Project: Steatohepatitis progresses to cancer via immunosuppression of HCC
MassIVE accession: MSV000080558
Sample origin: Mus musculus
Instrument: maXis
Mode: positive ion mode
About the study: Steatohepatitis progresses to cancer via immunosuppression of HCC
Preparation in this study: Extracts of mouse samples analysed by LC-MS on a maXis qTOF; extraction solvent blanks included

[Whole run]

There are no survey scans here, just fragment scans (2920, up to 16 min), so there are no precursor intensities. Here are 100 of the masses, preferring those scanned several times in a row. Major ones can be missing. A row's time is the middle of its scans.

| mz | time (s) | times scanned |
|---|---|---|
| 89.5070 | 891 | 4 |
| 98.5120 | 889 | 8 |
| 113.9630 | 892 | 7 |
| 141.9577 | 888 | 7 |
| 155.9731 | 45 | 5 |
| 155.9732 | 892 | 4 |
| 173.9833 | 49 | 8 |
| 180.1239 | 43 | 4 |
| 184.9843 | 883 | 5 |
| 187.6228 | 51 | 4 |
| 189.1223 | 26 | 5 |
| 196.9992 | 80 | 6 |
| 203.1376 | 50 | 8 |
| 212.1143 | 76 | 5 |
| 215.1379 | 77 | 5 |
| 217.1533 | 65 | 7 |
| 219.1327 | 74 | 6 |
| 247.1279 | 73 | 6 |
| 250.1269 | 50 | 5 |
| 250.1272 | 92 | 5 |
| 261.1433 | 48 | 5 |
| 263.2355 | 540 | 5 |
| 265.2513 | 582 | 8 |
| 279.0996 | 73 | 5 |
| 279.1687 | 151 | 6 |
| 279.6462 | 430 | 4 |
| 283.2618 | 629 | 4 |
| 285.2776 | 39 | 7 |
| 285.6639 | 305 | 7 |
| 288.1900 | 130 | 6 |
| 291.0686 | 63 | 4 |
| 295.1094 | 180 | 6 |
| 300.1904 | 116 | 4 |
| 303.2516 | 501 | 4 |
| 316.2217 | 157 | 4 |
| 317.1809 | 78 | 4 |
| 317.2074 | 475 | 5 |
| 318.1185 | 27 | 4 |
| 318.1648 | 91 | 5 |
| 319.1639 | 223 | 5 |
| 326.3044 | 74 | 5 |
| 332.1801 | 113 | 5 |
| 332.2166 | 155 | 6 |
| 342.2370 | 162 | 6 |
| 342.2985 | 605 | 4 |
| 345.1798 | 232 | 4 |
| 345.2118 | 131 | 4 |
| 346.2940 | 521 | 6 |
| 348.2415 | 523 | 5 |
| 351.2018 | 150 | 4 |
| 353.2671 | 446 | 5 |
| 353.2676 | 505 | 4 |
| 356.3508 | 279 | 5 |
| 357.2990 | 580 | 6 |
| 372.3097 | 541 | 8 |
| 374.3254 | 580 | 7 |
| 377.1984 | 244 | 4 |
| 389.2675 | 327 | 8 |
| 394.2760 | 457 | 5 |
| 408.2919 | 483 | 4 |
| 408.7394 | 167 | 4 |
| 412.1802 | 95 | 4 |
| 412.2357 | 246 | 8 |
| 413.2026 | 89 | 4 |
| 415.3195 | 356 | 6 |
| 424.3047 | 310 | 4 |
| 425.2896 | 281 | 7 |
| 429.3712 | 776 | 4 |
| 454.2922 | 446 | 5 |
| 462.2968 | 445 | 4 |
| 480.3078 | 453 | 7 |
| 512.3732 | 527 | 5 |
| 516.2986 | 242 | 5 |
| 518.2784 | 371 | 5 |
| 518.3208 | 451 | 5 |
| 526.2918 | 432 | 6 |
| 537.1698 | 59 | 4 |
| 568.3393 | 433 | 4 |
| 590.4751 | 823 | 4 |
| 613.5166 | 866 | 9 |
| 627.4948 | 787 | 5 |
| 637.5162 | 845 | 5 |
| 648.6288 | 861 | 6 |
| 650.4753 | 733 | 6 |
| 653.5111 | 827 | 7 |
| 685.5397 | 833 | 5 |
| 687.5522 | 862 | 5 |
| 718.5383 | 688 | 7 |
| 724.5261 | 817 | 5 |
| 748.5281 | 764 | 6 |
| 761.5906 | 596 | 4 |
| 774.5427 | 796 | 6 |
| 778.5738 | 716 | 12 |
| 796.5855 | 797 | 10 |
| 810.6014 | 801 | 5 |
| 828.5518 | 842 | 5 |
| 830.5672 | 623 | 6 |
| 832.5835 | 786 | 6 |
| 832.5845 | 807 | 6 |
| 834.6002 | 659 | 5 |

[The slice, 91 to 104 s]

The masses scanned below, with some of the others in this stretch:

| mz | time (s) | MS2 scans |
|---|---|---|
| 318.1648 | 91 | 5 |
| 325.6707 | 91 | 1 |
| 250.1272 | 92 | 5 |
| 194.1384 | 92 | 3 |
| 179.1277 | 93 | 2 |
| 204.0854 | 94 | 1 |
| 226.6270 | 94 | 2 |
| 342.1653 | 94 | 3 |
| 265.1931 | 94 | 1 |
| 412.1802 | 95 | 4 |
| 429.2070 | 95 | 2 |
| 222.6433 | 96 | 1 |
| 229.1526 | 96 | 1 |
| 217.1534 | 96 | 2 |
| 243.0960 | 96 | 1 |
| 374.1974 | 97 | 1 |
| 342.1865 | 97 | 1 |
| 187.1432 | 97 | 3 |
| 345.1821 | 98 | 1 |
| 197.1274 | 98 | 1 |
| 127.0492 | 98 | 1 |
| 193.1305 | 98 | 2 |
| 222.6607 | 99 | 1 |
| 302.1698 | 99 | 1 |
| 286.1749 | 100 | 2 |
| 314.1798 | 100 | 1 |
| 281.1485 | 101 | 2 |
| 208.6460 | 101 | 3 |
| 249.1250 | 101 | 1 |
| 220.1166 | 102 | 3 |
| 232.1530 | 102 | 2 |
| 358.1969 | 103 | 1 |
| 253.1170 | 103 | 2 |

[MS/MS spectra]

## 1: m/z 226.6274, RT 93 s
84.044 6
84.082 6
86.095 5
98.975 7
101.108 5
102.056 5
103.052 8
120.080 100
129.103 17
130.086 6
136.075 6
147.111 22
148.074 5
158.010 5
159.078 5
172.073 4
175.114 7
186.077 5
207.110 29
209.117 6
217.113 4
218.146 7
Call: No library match. Formula: undetermined.

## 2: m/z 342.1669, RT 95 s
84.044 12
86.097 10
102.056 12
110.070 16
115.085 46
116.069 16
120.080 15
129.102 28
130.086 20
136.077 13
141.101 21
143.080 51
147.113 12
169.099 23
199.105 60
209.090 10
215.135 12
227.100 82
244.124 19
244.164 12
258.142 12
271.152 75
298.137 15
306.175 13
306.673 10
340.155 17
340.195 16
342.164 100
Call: C15H24N3O6+; most likely C15H23N3O6 as [M+H]+. No structure assigned. A better scan would help confirm this.
Ranked candidates for C15H23N3O6 [M+H]+: Pro-Glu-Pro, O=C(O)CCC(NC(=O)C1CCCN1)C(=O)N1CCCC1C(=O)O 0.20; something else 0.80

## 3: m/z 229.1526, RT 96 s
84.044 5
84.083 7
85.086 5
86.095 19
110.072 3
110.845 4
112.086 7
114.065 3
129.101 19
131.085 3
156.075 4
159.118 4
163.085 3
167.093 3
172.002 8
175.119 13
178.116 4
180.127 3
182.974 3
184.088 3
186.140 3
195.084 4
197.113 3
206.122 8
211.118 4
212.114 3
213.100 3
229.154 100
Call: Ion formula probably C11H21N2O3+. A better scan would help confirm this.

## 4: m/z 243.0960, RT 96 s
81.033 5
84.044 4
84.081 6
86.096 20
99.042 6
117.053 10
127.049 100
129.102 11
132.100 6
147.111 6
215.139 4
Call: Likely Thymidine, Cc1cn(C2CC(O)C(CO)O2)c(=O)[nH]c1=O (C10H14N2O5, [M+H]+).
Ranked candidates for C10H14N2O5 [M+H]+: Thymidine, Cc1cn(C2CC(O)C(CO)O2)c(=O)[nH]c1=O 0.71; something else 0.29

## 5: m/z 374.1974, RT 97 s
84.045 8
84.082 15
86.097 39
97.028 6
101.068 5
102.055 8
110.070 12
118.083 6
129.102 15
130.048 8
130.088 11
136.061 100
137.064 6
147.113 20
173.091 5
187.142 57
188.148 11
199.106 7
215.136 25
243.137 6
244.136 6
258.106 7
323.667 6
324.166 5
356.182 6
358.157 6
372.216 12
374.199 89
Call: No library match. Formula: undetermined. Small ions: 102.055 C4H8NO2+, 86.097 C5H12N+, 84.082 C5H10N+, 84.045 C4H6NO+. Commonly read as 86.097 (leucine or isoleucine immonium), though other structures fit.

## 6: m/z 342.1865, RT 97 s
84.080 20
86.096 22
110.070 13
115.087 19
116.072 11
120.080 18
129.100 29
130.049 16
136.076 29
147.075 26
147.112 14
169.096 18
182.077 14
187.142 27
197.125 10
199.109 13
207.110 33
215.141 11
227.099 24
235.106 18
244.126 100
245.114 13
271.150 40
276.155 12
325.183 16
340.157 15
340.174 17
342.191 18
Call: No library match. Formula: undetermined. Small ions: 120.080 C8H10N+, 115.087 C5H11N2O+, 86.096 C5H12N+, 84.080 C5H10N+. Commonly read as 120.080 (phenylalanine immonium), 86.096 (leucine or isoleucine immonium), 84.080 (lysine or pipecolate immonium), though other structures fit.

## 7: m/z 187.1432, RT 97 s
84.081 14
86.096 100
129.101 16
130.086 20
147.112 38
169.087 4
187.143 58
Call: Assigned ions: 147.112 C6H15N2O2+, 130.086 C6H12NO2+, 129.101 C6H13N2O+, 86.096 C5H12N+. C9H19N2O2+; most likely C9H18N2O2 as [M+H]+. No structure assigned.

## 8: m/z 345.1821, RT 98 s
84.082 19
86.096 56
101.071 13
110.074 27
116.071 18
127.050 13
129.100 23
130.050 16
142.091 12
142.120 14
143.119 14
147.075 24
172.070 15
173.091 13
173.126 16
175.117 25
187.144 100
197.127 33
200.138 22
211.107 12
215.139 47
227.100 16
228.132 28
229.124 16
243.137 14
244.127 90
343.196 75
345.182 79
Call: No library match. Formula: undetermined. Small ions: 147.075 C5H11N2O3+, 116.071 C5H10NO2+, 101.071 C4H9N2O+, 86.096 C5H12N+. Commonly read as 86.096 (leucine or isoleucine immonium), though other structures fit.

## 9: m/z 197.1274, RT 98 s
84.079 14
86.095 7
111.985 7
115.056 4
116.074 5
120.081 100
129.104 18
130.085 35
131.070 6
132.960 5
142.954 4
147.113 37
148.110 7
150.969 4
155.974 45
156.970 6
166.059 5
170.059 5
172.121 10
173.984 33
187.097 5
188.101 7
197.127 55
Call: Ion formula C10H17N2O2+; adduct and structure open. A better scan would help confirm this.

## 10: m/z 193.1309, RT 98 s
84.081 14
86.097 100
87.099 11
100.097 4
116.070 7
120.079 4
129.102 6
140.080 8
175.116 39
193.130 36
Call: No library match. Formula: undetermined. Small ions: 86.097 C5H12N+, 84.081 C5H10N+. Commonly read as 86.097 (leucine or isoleucine immonium), though other structures fit.

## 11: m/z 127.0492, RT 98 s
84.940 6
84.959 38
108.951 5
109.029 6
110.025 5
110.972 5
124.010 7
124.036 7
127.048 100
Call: Ion formula C5H7N2O2+; adduct and structure open. A better scan would help confirm this.

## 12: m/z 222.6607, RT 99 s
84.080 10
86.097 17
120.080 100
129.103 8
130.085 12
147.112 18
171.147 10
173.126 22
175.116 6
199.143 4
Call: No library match. Formula: undetermined.

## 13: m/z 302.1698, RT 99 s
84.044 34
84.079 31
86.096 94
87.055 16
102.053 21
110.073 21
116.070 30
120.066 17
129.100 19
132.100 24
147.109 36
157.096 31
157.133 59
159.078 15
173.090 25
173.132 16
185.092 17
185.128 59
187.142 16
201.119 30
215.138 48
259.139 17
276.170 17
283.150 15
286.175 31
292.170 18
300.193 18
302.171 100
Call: C13H24N3O5+; most likely C13H23N3O5 as [M+H]+. No structure assigned.

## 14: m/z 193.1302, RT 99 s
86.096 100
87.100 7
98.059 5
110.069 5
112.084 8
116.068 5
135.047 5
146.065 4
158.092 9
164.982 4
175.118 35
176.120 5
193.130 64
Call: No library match. Formula candidates: C6H17N4O3+ 0.34. Losses from the precursor: H2O to 175.118. Small ions: 86.096 C5H12N+. Commonly read as 86.096 (leucine or isoleucine immonium), though other structures fit.

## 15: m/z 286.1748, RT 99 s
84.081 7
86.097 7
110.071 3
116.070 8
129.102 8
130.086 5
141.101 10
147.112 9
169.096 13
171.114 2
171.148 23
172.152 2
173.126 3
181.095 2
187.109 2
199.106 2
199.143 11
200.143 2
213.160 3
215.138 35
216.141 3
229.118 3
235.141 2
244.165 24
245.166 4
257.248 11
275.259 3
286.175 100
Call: Fragment formulas: 244.165 C11H22N3O3+, 215.138 C10H19N2O3+, 199.143 C10H19N2O2+, 171.148 C9H19N2O+, 169.096 C8H13N2O2+, 141.101 C7H13N2O+. C13H24N3O4+; most likely C13H23N3O4 as [M+H]+. No structure assigned.
Ranked candidates for C13H23N3O4 [M+H]+: Ala-Pro-Val, CC(N)C(=O)N1CCCC1C(=O)NC(C(=O)O)C(C)C 0.24; something else 0.76

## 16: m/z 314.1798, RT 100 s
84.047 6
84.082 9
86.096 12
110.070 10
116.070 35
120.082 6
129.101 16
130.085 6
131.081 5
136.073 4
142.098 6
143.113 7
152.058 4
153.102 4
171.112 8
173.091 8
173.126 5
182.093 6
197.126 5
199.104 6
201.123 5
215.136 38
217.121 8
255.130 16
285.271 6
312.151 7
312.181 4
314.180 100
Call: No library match. Formula: undetermined. Small ions: 116.070 C5H10NO2+, 86.096 C5H12N+, 84.082 C5H10N+. Commonly read as 86.096 (leucine or isoleucine immonium), 84.082 (lysine or pipecolate immonium), though other structures fit.

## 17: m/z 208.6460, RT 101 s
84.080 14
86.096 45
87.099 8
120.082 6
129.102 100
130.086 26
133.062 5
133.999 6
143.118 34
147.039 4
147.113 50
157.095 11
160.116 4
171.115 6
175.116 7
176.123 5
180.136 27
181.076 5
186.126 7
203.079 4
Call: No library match. Formula: undetermined.

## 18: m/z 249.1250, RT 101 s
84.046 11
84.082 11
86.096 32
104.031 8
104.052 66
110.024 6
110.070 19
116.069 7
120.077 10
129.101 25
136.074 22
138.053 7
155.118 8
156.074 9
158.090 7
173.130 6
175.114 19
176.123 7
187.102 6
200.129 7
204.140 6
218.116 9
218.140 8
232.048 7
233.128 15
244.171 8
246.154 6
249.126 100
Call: [M+H]+ of C10H20N2O3S; a weak lead is met-val, CSCCC(N)C(=O)NC(C(=O)O)C(C)C or something close to it. A better scan would help confirm this.
Ranked candidates for C10H20N2O3S [M+H]+: met-val, CSCCC(N)C(=O)NC(C(=O)O)C(C)C 0.32; something else 0.68

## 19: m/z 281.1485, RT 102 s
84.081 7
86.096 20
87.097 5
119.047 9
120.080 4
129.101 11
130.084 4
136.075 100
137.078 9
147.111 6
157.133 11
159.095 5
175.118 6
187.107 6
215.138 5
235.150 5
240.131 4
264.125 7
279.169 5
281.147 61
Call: Assigned product ions: 136.075 C8H10NO+, 129.101 C6H13N2O+, 86.096 C5H12N+. [M+H]+ of C14H20N2O4; probably Tyrosyl-Valine, CC(C)C(NC(=O)C(N)Cc1ccc(O)cc1)C(=O)O or a near isomer.

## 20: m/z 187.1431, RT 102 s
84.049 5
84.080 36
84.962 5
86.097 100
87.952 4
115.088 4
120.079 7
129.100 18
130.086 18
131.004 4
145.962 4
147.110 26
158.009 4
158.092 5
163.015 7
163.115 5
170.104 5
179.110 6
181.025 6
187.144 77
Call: C9H19N2O2+; most likely C9H18N2O2 as [M+H]+. No structure assigned. A better scan would help confirm this.

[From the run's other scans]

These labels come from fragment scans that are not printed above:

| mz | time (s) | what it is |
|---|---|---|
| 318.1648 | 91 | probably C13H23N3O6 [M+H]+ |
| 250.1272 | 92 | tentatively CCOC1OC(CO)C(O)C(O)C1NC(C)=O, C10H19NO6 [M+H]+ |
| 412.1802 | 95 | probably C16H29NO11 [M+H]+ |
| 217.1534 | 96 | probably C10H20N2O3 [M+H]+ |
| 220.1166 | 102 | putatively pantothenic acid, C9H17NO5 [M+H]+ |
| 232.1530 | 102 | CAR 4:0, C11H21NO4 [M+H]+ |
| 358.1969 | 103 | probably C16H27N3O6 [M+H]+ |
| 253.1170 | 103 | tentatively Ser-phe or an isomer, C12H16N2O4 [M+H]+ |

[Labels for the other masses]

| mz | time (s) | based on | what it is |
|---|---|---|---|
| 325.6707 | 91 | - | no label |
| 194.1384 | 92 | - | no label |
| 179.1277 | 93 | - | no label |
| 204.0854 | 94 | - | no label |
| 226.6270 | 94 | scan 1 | no label |
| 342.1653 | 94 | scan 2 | probably C15H23N3O6 [M+H]+ |
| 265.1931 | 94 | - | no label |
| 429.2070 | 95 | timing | probably [M+NH4]+ of the molecule that gives 412.1802 (C16H29NO11) |
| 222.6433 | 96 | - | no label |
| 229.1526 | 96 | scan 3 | tentatively C11H21N2O3+ |
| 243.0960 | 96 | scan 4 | likely Thymidine, C10H14N2O5 [M+H]+ |
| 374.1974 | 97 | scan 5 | no label |
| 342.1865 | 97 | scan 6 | no label |
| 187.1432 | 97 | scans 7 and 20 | probably C9H18N2O2 [M+H]+ |
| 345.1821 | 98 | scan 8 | no label |
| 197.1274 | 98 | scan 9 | probably C10H17N2O2+ |
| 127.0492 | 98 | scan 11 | probably C5H7N2O2+ |
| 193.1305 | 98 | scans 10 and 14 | no label |
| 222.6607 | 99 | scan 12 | no label |
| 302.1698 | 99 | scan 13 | probably C13H23N3O5 [M+H]+ |
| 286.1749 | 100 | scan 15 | probably C13H23N3O4 [M+H]+ |
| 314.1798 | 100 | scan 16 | no label |
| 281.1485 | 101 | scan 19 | likely Tyrosyl-Valine or an isomer, C14H20N2O4 [M+H]+ |
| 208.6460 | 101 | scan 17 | no label |
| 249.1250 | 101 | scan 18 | tentatively met-val or an isomer, C10H20N2O3S [M+H]+ |

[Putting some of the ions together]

- At 95 s, 2 masses probably come from one molecule, C16H29NO11: 412.1802 [M+H]+ and 429.2070 [M+NH4]+.